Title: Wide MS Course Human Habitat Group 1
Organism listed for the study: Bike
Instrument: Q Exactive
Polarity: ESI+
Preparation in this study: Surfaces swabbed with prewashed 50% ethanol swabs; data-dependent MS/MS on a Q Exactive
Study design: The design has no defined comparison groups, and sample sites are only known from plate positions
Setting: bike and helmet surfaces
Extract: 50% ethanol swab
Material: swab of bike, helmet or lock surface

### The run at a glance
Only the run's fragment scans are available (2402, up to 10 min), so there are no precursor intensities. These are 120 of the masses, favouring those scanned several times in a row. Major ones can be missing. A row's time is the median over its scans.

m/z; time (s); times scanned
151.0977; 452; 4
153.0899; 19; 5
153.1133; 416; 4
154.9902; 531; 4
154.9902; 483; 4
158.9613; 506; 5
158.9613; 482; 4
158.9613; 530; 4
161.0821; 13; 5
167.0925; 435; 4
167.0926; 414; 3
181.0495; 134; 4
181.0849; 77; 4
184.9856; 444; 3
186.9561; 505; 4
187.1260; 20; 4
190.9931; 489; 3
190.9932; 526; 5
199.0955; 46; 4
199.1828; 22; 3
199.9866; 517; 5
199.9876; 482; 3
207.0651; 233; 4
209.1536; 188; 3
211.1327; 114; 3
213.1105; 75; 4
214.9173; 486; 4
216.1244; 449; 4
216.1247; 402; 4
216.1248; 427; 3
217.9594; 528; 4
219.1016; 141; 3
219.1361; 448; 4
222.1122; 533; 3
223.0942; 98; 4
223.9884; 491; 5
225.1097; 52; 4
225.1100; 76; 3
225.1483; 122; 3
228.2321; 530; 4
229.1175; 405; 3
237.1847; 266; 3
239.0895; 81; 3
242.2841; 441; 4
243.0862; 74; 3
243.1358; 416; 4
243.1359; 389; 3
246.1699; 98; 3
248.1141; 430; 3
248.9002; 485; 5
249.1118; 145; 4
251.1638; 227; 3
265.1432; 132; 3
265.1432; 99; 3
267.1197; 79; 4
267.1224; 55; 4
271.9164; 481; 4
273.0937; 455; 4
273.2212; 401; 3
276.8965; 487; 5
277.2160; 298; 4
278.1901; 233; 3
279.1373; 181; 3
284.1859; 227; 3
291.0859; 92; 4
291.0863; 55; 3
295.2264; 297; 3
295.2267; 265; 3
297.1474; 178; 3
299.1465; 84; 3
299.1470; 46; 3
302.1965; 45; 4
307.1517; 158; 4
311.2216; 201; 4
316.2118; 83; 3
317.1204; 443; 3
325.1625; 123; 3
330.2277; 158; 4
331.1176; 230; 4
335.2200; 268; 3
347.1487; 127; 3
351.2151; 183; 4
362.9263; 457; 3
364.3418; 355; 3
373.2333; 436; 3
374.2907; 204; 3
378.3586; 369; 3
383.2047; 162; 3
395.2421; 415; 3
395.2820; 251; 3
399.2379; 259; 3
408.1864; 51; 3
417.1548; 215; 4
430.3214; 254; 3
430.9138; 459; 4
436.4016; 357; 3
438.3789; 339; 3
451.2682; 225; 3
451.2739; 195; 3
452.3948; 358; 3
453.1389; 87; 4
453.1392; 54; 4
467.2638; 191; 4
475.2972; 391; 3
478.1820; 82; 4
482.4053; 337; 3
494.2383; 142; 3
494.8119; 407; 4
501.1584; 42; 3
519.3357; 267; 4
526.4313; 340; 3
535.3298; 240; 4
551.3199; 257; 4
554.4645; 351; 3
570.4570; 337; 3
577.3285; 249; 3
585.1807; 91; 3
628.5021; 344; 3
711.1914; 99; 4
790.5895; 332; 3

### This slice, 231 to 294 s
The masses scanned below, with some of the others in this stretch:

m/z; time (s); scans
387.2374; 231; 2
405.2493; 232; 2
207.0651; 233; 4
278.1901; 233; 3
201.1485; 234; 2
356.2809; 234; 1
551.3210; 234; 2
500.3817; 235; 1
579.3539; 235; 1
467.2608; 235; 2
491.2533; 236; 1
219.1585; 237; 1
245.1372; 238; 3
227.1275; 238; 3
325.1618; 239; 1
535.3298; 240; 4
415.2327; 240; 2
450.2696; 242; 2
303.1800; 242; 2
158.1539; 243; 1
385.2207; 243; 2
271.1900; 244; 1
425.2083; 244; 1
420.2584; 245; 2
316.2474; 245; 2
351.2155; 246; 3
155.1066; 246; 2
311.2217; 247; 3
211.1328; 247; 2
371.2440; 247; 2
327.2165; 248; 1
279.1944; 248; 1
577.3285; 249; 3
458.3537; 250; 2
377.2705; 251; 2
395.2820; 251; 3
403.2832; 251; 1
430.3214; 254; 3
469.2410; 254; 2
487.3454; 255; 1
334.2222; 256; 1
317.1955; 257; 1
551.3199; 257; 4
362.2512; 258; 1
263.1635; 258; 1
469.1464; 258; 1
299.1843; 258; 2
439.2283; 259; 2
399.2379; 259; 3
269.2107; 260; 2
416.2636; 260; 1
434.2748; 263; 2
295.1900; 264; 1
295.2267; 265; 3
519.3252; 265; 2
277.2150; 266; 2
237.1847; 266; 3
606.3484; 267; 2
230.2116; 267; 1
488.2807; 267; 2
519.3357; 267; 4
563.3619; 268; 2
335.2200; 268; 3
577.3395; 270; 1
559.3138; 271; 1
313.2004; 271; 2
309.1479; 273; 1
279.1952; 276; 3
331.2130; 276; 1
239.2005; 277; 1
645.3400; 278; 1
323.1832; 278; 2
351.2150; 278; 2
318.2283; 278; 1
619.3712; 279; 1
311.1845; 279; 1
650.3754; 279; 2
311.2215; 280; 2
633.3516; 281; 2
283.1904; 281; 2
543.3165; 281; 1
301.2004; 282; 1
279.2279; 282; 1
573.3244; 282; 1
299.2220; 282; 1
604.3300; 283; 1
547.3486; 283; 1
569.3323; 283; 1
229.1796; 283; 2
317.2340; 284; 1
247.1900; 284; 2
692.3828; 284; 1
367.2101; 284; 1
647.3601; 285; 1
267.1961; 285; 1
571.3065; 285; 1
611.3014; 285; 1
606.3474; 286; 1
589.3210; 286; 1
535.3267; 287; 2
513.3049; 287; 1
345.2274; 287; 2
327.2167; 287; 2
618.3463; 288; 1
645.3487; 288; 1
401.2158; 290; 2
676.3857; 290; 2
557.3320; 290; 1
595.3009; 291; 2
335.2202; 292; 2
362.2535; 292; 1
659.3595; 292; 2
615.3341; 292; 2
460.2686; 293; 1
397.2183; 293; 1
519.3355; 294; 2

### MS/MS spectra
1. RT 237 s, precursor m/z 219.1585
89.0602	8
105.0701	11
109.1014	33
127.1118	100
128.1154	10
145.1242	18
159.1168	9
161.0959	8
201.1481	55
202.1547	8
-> Ion C11H23O4+, likely [M+H]+ of C11H22O4; structure open. (p = 0.97).
Annotated peaks: 89.0602: C4H9O2+; 105.0701: C8H9+; 109.1014: C8H13+; 127.1118: C8H15O+; 201.1481: C11H21O3+

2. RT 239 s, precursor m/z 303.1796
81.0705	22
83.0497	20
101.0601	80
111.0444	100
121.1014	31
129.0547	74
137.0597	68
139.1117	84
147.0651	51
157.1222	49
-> Composition C15H27O6+; not identified further. (p = 1.00).
Annotated peaks: 81.0705: C6H9+; 83.0497: C5H7O+; 101.0601: C5H9O2+; 111.0444: C6H7O2+; 129.0547: C6H9O3+; 137.0597: C8H9O2+; 139.1117: C9H15O+; 147.0651: C6H11O4+; 157.1222: C9H17O2+

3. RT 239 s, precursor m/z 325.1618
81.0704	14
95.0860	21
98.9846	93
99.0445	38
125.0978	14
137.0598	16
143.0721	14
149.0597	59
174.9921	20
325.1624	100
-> Composition C15H26NaO6+; not identified further. This ion alone may not settle the call. (p = 0.98).
Annotated peaks: 81.0704: C6H9+; 95.0860: C7H11+; 99.0445: C5H7O2+; 137.0598: C8H9O2+; 149.0597: C9H9O2+; 325.1624: C15H26NaO6+ (precursor)

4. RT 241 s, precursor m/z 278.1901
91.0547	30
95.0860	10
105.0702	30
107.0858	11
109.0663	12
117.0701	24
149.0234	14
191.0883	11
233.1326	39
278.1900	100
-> Composition C20H24N+; not identified further. (p = 1.00).
Annotated peaks: 91.0547: C7H7+; 95.0860: C7H11+; 105.0702: C8H9+; 107.0858: C8H11+; 117.0701: C9H9+; 233.1326: C18H17+; 278.1900: C20H24N+ (precursor)

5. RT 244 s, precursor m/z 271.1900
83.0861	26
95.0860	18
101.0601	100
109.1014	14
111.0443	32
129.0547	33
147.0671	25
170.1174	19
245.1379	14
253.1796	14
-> Composition C15H27O4+; not identified further. (p = 0.99).
Structure candidates for C15H26O4 [M+H]+, most likely first: 6-[(Z)-non-3-enoxy]-6-oxohexanoic acid, CCCCCC=CCCOC(=O)CCCCC(=O)O (15%); none of these (85%)
Annotated peaks: 83.0861: C6H11+; 95.0860: C7H11+; 101.0601: C5H9O2+; 109.1014: C8H13+; 111.0443: C6H7O2+; 129.0547: C6H9O3+; 253.1796: C15H25O3+

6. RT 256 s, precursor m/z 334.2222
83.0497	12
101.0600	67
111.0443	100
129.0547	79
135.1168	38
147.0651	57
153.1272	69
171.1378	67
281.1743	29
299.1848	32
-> Ion C16H32NO6+, likely [M+NH4]+ of C16H28O6; structure open. (p = 0.99).
Structure candidates for C16H28O6 [M+NH4]+, most likely first: O=C(O)CCCCCCCCCOC(=O)CCCCC(=O)O (in silico) (17%); none of these (83%)
Annotated peaks: 83.0497: C5H7O+; 101.0600: C5H9O2+; 111.0443: C6H7O2+; 129.0547: C6H9O3+; 135.1168: C10H15+; 147.0651: C6H11O4+; 153.1272: C10H17O+; 171.1378: C10H19O2+; 281.1743: C16H25O4+; 299.1848: C16H27O5+

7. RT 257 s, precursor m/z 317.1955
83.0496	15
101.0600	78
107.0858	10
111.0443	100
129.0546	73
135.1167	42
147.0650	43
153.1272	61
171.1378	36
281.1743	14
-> Comes out with scan 6, and the two masses fit one molecule, C16H28O6, as [M+NH4]+ there and [M+H]+ here. That would make the ion C16H29O6+.
Annotated peaks: 83.0496: C5H7O+; 101.0600: C5H9O2+; 107.0858: C8H11+; 111.0443: C6H7O2+; 129.0546: C6H9O3+; 135.1167: C10H15+; 147.0650: C6H11O4+; 153.1272: C10H17O+; 171.1378: C10H19O2+; 281.1743: C16H25O4+

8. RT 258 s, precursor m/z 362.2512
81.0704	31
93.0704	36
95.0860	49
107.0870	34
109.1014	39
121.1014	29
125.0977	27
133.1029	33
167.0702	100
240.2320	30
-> Composition C18H36NO6+; not identified further. (p = 0.96).
Annotated peaks: 81.0704: C6H9+; 93.0704: C7H9+; 95.0860: C7H11+; 109.1014: C8H13+; 167.0702: C9H11O3+; 240.2320: C15H30NO+

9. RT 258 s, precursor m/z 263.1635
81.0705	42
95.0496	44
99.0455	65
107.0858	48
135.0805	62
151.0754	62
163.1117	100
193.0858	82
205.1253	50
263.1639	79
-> Ion C16H23O3+, likely [M+H]+ of C16H22O3; structure open. (p = 0.92).
Annotated peaks: 81.0705: C6H9+; 95.0496: C6H7O+; 107.0858: C8H11+; 151.0754: C9H11O2+; 163.1117: C11H15O+; 193.0858: C11H13O3+; 263.1639: C16H23O3+ (precursor)

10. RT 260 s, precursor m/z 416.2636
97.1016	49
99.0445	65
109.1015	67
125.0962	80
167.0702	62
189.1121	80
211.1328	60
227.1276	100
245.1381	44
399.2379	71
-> Ion formula probably C21H38NO7+. (p = 0.88).
Annotated peaks: 97.1016: C7H13+; 99.0445: C5H7O2+; 109.1015: C8H13+; 167.0702: C9H11O3+; 189.1121: C9H17O4+; 211.1328: C12H19O3+; 227.1276: C12H19O4+; 245.1381: C12H21O5+; 399.2379: C21H35O7+

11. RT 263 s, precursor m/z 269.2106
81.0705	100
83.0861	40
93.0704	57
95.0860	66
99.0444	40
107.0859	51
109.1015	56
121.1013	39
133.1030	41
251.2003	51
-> Composition C16H29O3+; not identified further. (p = 0.95).
Annotated peaks: 81.0705: C6H9+; 83.0861: C6H11+; 93.0704: C7H9+; 95.0860: C7H11+; 99.0444: C5H7O2+; 107.0859: C8H11+; 109.1015: C8H13+; 251.2003: C16H27O2+

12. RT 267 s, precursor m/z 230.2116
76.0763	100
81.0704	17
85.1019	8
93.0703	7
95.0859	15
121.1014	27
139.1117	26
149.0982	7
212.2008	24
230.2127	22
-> Ion C13H28NO2+, likely [M+H]+ of C13H27NO2; structure open. (p = 0.97). Class: Fatty Acyls.
Structure candidates for C13H27NO2 [M+H]+, most likely first: N-(2-hydroxypropyl)decanamide, CCCCCCCCCC(=O)NCC(C)O (38%); none of these (62%)
Annotated peaks: 76.0763: C3H10NO+; 81.0704: C6H9+; 85.1019: C6H13+; 93.0703: C7H9+; 95.0859: C7H11+; 212.2008: C13H26NO+; 230.2127: C13H28NO2+ (precursor)

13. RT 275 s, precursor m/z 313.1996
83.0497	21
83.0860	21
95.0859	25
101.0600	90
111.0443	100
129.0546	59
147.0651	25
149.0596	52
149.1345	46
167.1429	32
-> Composition C17H29O5+; not identified further. (p = 0.99).
Annotated peaks: 83.0497: C5H7O+; 83.0860: C6H11+; 95.0859: C7H11+; 101.0600: C5H9O2+; 111.0443: C6H7O2+; 129.0546: C6H9O3+; 147.0651: C6H11O4+; 149.0596: C9H9O2+; 167.1429: C11H19O+

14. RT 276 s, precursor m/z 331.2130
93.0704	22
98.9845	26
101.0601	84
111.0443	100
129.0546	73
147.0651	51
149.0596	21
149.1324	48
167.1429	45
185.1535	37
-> Ion C17H31O6+, likely [M+H]+ of C17H30O6; structure open. (p = 0.97).
Structure candidates for C17H30O6 [M+H]+, most likely first: O=C(O)CCCCCCCCCCOC(=O)CCCCC(=O)O (in silico) (8%); CCCCCCCCC(CC(=O)O)OC(=O)CCCCC(=O)O (in silico) (3%); none of these (89%)
Annotated peaks: 93.0704: C7H9+; 101.0601: C5H9O2+; 111.0443: C6H7O2+; 129.0546: C6H9O3+; 147.0651: C6H11O4+; 149.0596: C9H9O2+; 149.1324: C11H17+; 167.1429: C11H19O+; 185.1535: C11H21O2+

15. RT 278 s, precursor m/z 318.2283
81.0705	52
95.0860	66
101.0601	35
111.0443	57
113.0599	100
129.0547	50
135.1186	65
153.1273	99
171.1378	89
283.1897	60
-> Ion C16H32NO5+, likely [M+NH4]+ of C16H28O5; structure open. (p = 0.97).
Annotated peaks: 81.0705: C6H9+; 95.0860: C7H11+; 101.0601: C5H9O2+; 111.0443: C6H7O2+; 113.0599: C6H9O2+; 129.0547: C6H9O3+; 153.1273: C10H17O+; 171.1378: C10H19O2+; 283.1897: C16H27O4+

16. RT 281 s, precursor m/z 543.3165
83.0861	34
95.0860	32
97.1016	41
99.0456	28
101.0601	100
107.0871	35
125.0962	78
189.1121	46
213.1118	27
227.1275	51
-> Ion formula probably C28H47O10+. (p = 0.88).
Annotated peaks: 83.0861: C6H11+; 95.0860: C7H11+; 97.1016: C7H13+; 101.0601: C5H9O2+; 189.1121: C9H17O4+; 213.1118: C11H17O4+; 227.1275: C12H19O4+

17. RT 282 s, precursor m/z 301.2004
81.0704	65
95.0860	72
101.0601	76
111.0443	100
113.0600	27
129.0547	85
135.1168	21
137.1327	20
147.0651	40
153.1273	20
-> Ion formula probably C16H29O5+. (p = 0.79).
Annotated peaks: 81.0704: C6H9+; 95.0860: C7H11+; 101.0601: C5H9O2+; 111.0443: C6H7O2+; 113.0600: C6H9O2+; 129.0547: C6H9O3+; 135.1168: C10H15+; 137.1327: C10H17+; 147.0651: C6H11O4+; 153.1273: C10H17O+

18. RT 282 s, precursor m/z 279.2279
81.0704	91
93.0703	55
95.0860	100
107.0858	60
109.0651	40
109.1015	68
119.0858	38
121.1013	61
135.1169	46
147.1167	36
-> Ion formula probably C16H32NaO2+. This ion alone may not settle the call. (p = 0.69).
Annotated peaks: 81.0704: C6H9+; 93.0703: C7H9+; 95.0860: C7H11+; 107.0858: C8H11+; 109.1015: C8H13+; 135.1169: C10H15+

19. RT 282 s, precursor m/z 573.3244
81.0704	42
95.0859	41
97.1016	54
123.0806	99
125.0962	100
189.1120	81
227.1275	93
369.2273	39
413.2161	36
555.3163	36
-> Ion formula probably C25H45N6O9+. This spectrum alone may not be enough to confirm it. (p = 0.55).
Annotated peaks: 81.0704: C6H9+; 95.0859: C7H11+; 97.1016: C7H13+; 189.1120: C9H17O4+; 227.1275: C12H19O4+; 369.2273: C20H33O6+; 555.3163: C25H43N6O8+

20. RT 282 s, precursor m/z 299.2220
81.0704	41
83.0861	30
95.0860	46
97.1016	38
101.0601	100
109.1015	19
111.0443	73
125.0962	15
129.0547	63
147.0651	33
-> Level 3: related to FA 16:1, with +CO2 (+43.9898 Da). So [M+H]+ of C17H30O4. The scaffold is a hypothesis.
Annotated peaks: 81.0704: C6H9+; 83.0861: C6H11+; 95.0860: C7H11+; 97.1016: C7H13+; 101.0601: C5H9O2+; 109.1015: C8H13+; 111.0443: C6H7O2+; 129.0547: C6H9O3+

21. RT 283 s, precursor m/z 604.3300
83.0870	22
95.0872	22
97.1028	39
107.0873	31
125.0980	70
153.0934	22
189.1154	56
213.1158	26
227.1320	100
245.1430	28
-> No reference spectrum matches. No confident formula.

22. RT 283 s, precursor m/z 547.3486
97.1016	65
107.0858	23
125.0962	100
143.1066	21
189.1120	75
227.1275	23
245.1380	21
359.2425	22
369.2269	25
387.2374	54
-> Ion C28H51O10+, likely [M+H]+ of C28H50O10; structure open. (p = 0.85).
Annotated peaks: 97.1016: C7H13+; 107.0858: C8H11+; 143.1066: C8H15O2+; 189.1120: C9H17O4+; 227.1275: C12H19O4+; 245.1380: C12H21O5+; 359.2425: C19H35O6+; 369.2269: C20H33O6+; 387.2374: C20H35O7+

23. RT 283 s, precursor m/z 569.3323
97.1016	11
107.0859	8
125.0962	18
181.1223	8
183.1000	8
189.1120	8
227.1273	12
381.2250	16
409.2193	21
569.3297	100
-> Comes out with scan 22, and the two masses fit one molecule, C28H50O10, as [M+H]+ there and [M+Na]+ here. So this ion is probably C28H50NaO10+.
Annotated peaks: 97.1016: C7H13+; 107.0859: C8H11+; 181.1223: C11H17O2+; 183.1000: C8H16NaO3+; 189.1120: C9H17O4+; 227.1273: C12H19O4+; 381.2250: C19H34NaO6+; 409.2193: C20H34NaO7+; 569.3297: C28H50NaO10+ (precursor)

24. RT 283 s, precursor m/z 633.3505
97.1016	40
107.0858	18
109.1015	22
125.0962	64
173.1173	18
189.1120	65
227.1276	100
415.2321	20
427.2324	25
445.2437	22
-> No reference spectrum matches. Ranked ion formulas (unconfirmed): C31H53O13+ 0.59. The first would be C31H52O13 as [M+H]+. Assuming C31H53O13+: assigned product ions: 445.2437 C22H37O9+, 427.2324 C22H35O8+, 415.2321 C21H35O8+, 227.1276 C12H19O4+, 189.1120 C9H17O4+, 173.1173 C9H17O3+, 109.1015 C8H13+, 107.0858 C8H11+, 97.1016 C7H13+.

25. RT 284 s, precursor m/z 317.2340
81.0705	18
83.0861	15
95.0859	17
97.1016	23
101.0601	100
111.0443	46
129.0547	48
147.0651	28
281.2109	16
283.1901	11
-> Ion C17H33O5+, likely [M+H]+ of C17H32O5; structure open. (p = 0.96).
Annotated peaks: 81.0705: C6H9+; 83.0861: C6H11+; 95.0859: C7H11+; 97.1016: C7H13+; 101.0601: C5H9O2+; 111.0443: C6H7O2+; 129.0547: C6H9O3+; 147.0651: C6H11O4+; 281.2109: C17H29O3+; 283.1901: C16H27O4+

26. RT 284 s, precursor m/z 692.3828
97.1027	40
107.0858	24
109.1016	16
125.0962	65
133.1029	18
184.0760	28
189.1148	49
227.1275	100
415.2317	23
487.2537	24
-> Ion formula probably C33H58NO14+. This scan alone may not settle the call. (p = 0.78).
Annotated peaks: 107.0858: C8H11+; 109.1016: C8H13+; 184.0760: C12H10NO+; 189.1148: C12H15NO+•; 227.1275: C12H19O4+; 415.2317: C21H35O8+; 487.2537: C24H39O10+

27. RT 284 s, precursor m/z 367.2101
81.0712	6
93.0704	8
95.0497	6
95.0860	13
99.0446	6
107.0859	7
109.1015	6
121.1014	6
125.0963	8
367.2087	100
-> Ion C18H32NaO6+, likely [M+Na]+ of C18H32O6; structure open. This ion alone may not settle the call. (p = 0.85).
Annotated peaks: 93.0704: C7H9+; 95.0497: C6H7O+; 95.0860: C7H11+; 99.0446: C5H7O2+; 107.0859: C8H11+; 109.1015: C8H13+; 367.2087: C18H32NaO6+ (precursor)

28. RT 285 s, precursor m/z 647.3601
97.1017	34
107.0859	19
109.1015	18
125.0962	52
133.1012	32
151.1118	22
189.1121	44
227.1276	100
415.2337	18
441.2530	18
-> Ion formula probably C32H55O13+. This ion alone may not settle the call. (p = 0.56).
Annotated peaks: 97.1017: C7H13+; 107.0859: C8H11+; 109.1015: C8H13+; 133.1012: C10H13+; 151.1118: C10H15O+; 189.1121: C9H17O4+; 227.1276: C12H19O4+; 415.2337: C21H35O8+

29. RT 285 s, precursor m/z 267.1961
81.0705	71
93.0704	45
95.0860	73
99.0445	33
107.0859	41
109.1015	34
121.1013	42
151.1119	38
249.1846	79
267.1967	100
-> Composition C16H27O3+; not identified further. (p = 1.00).
Annotated peaks: 81.0705: C6H9+; 93.0704: C7H9+; 95.0860: C7H11+; 99.0445: C5H7O2+; 107.0859: C8H11+; 109.1015: C8H13+; 151.1119: C10H15O+; 249.1846: C16H25O2+; 267.1967: C16H27O3+ (precursor)

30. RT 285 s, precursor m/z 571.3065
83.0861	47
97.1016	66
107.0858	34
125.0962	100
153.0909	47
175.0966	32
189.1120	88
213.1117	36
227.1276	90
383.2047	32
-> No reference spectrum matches. Ranked ion formulas (unconfirmed): C24H47N2O13+ 0.19. Small ions: 107.0858 C8H11+, 97.1016 C7H13+, 83.0861 C6H11+.

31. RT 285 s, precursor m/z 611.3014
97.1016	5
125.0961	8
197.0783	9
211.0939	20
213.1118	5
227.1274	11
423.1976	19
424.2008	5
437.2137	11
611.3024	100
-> Ion formula probably C29H48NaO12+.
Annotated peaks: 97.1016: C7H13+; 197.0783: C8H14NaO4+; 211.0939: C9H16NaO4+; 213.1118: C11H17O4+; 227.1274: C12H19O4+; 437.2137: C21H34NaO8+; 611.3024: C29H48NaO12+ (precursor)

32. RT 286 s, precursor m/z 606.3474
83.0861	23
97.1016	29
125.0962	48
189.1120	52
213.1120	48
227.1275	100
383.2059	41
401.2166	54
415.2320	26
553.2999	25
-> Ion formula probably C29H52NO12+.
Annotated peaks: 83.0861: C6H11+; 97.1016: C7H13+; 189.1120: C9H17O4+; 213.1120: C11H17O4+; 227.1275: C12H19O4+; 383.2059: C20H31O7+; 401.2166: C20H33O8+; 415.2320: C21H35O8+; 553.2999: C29H45O10+

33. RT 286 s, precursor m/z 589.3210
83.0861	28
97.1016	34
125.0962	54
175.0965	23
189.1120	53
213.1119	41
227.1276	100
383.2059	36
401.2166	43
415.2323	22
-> Ion formula probably C29H49O12+.
Annotated peaks: 83.0861: C6H11+; 97.1016: C7H13+; 175.0965: C8H15O4+; 189.1120: C9H17O4+; 213.1119: C11H17O4+; 227.1276: C12H19O4+; 383.2059: C20H31O7+; 401.2166: C20H33O8+; 415.2323: C21H35O8+

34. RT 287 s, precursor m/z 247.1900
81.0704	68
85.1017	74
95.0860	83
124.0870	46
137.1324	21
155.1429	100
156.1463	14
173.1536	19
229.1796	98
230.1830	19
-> Tentatively the lipid MG 10:0 (C13H26O4, [M+H]+). (p = 0.62).
Annotated peaks: 81.0704: C6H9+; 85.1017: C6H13+; 95.0860: C7H11+; 137.1324: C10H17+; 155.1429: C10H19O+; 173.1536: C10H21O2+; 229.1796: C13H25O3+

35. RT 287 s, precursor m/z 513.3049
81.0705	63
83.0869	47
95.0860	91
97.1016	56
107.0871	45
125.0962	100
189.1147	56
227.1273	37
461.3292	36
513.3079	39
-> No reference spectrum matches. No confident formula. Small ions: 97.1016 C7H13+, 95.0860 C7H11+, 81.0705 C6H9+.

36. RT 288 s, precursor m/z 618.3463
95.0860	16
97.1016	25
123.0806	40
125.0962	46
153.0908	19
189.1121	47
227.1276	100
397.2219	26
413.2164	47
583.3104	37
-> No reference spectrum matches. No confident formula. Precursor loses H2O + NH3 to 583.3104. Small ions: 97.1016 C7H13+, 95.0860 C7H11+.

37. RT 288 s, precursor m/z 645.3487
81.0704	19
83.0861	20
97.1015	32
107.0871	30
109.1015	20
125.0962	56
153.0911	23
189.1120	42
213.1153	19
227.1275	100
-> Ion formula probably C32H53O13+. This ion alone may not settle the call. (p = 0.67).
Annotated peaks: 81.0704: C6H9+; 83.0861: C6H11+; 97.1015: C7H13+; 109.1015: C8H13+; 153.0911: C9H13O2+; 189.1120: C9H17O4+; 227.1275: C12H19O4+

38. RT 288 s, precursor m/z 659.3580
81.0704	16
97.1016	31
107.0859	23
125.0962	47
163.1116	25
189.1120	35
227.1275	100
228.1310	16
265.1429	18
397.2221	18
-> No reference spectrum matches. Ranked ion formulas (unconfirmed): C40H51O8+ 0.50. Small ions: 107.0859 C8H11+, 97.1016 C7H13+, 81.0704 C6H9+.

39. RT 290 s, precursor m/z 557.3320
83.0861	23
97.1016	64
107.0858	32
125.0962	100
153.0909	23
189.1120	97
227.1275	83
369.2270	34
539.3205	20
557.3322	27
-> Precursor ion composition C29H49O10+; no structure assigned.
Annotated peaks: 83.0861: C6H11+; 97.1016: C7H13+; 107.0858: C8H11+; 153.0909: C9H13O2+; 189.1120: C9H17O4+; 227.1275: C12H19O4+; 369.2270: C20H33O6+; 539.3205: C29H47O9+; 557.3322: C29H49O10+ (precursor)

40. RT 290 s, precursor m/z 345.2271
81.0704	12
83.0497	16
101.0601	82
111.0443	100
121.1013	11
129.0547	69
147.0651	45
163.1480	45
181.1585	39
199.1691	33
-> Ion C18H33O6+, likely [M+H]+ of C18H32O6; structure open. (p = 0.99).
Structure candidates for C18H32O6 [M+H]+, most likely first: O=C(O)CCCCCCCCCCCOC(=O)CCCCC(=O)O (in silico) (12%); none of these (88%)
Annotated peaks: 81.0704: C6H9+; 83.0497: C5H7O+; 101.0601: C5H9O2+; 111.0443: C6H7O2+; 129.0547: C6H9O3+; 147.0651: C6H11O4+; 163.1480: C12H19+; 181.1585: C12H21O+; 199.1691: C12H23O2+

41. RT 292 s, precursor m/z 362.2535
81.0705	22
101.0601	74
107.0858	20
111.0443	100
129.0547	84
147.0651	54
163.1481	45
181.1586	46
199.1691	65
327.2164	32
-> Ion C18H36NO6+, likely [M+NH4]+ of C18H32O6; structure open. (p = 0.99). Class: Fatty Acyls.
Structure candidates for C18H32O6 [M+NH4]+, most likely first: O=C(O)CCCCCCCCCCCOC(=O)CCCCC(=O)O (in silico) (12%); none of these (88%)
Annotated peaks: 81.0705: C6H9+; 101.0601: C5H9O2+; 107.0858: C8H11+; 111.0443: C6H7O2+; 129.0547: C6H9O3+; 147.0651: C6H11O4+; 163.1481: C12H19+; 181.1586: C12H21O+; 199.1691: C12H23O2+; 327.2164: C18H31O5+

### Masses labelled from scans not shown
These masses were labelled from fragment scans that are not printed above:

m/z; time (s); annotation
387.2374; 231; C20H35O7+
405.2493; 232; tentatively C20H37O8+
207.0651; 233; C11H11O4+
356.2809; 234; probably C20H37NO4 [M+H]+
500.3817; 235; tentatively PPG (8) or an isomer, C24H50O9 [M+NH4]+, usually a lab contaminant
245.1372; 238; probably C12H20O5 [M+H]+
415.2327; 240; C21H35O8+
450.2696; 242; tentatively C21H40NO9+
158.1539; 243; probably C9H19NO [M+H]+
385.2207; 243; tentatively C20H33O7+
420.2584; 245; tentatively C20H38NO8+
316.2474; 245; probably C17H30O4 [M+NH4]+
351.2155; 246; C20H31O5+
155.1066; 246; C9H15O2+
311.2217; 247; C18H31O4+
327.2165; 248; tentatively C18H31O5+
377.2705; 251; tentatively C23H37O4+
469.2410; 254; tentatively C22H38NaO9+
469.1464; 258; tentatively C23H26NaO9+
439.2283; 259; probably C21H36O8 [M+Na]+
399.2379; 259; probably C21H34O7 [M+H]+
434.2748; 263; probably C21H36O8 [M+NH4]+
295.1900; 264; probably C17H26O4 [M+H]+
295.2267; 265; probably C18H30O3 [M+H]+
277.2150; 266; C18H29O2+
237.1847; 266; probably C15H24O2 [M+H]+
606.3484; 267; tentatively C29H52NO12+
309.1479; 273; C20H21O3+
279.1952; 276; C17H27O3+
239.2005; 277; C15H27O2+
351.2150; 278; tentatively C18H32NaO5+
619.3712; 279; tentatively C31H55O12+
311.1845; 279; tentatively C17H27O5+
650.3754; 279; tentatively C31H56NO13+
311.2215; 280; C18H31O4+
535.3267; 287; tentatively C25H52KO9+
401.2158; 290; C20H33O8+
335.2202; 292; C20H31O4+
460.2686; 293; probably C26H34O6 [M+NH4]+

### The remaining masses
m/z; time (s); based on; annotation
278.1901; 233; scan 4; C20H24N+
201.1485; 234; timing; probably [M+H-H2O]+ of the molecule that gives 219.1585 (C11H22O4)
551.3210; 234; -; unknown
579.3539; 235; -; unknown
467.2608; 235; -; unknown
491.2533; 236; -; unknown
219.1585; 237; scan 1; probably C11H22O4 [M+H]+
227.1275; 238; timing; probably [M+H-H2O]+ of the molecule that gives 245.1372 (C12H20O5)
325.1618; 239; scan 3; probably C15H26NaO6+
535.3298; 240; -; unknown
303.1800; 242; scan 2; C15H27O6+
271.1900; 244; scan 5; C15H27O4+
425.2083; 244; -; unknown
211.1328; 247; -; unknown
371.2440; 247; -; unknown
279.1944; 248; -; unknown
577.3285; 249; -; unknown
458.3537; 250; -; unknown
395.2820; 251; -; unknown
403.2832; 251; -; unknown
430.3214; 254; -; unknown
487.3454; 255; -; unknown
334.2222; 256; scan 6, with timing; probably [M+NH4]+ of the molecule that gives 317.1955 (C16H28O6)
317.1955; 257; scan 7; probably C16H28O6 [M+H]+
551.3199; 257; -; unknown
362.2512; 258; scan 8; C18H36NO6+
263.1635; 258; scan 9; probably C16H22O3 [M+H]+
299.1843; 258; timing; probably [M+H-H2O]+ of the molecule that gives 317.1955 (C16H28O6)
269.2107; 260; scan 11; C16H29O3+
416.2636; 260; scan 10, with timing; probably [M+NH4]+ of the molecule that gives 399.2379 (C21H34O7)
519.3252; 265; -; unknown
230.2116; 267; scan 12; probably C13H27NO2 [M+H]+
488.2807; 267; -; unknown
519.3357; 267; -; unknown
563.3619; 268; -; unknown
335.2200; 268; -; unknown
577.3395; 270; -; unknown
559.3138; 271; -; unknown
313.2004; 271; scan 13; C17H29O5+
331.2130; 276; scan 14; probably C17H30O6 [M+H]+
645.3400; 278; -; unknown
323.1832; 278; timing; probably [M+Na]+ of the molecule that gives 318.2283 (C16H28O5)
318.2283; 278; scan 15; probably C16H28O5 [M+NH4]+
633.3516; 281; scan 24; unknown
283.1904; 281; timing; probably [M+H-H2O]+ of the molecule that gives 318.2283 (C16H28O5)
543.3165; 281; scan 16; tentatively C28H47O10+
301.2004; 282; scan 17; tentatively C16H29O5+
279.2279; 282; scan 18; tentatively C16H32NaO2+
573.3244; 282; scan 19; tentatively C25H45N6O9+
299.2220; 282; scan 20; probably C17H30O4 [M+H]+
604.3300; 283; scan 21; unknown
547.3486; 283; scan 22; probably C28H50O10 [M+H]+
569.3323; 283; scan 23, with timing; probably [M+Na]+ of the molecule that gives 547.3486 (C28H50O10)
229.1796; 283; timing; probably [M+H-H2O]+ of the molecule that gives 247.1900 (tentatively MG 10:0)
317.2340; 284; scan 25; probably C17H32O5 [M+H]+
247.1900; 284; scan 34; tentatively MG 10:0, C13H26O4 [M+H]+
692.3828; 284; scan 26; tentatively C33H58NO14+
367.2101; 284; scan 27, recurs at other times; probably C18H32O6 [M+Na]+ (perhaps background, or a peak's tail)
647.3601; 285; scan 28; tentatively C32H55O13+
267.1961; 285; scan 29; C16H27O3+
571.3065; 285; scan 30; unknown
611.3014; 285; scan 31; tentatively C29H48NaO12+
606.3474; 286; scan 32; tentatively C29H52NO12+
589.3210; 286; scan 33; tentatively C29H49O12+
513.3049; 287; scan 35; unknown
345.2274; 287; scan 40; probably C18H32O6 [M+H]+
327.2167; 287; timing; probably [M+H-H2O]+ of the molecule that gives 345.2274 (C18H32O6)
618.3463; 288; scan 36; unknown
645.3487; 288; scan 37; tentatively C32H53O13+
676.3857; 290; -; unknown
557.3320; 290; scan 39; C29H49O10+
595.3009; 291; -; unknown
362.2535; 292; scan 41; probably C18H32O6 [M+NH4]+
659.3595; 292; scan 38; unknown
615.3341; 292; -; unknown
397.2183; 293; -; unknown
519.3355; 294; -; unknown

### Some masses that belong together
- At 237 s, 2 masses probably come from one molecule, C11H22O4: 219.1585 [M+H]+ and 201.1485 [M+H-H2O]+.
- At 238 s, 2 masses probably come from one molecule, C12H20O5: 245.1372 [M+H]+ and 227.1275 [M+H-H2O]+.
- At 257 s, 3 masses probably come from one molecule, C16H28O6: 317.1955 [M+H]+, 334.2222 [M+NH4]+ and 299.1843 [M+H-H2O]+.
- At 259 s, 2 masses probably come from one molecule, C21H34O7: 399.2379 [M+H]+ and 416.2636 [M+NH4]+.
- At 278 s, 3 masses probably come from one molecule, C16H28O5: 318.2283 [M+NH4]+, 323.1832 [M+Na]+ and 283.1904 [M+H-H2O]+.
- At 283 s, 2 masses probably come from one molecule, C28H50O10: 547.3486 [M+H]+ and 569.3323 [M+Na]+.
- At 284 s, 2 masses probably come from one molecule, tentatively MG 10:0 (C13H26O4): 247.1900 [M+H]+ and 229.1796 [M+H-H2O]+.
- At 287 s, 2 masses probably come from one molecule, C18H32O6: 345.2274 [M+H]+ and 327.2167 [M+H-H2O]+.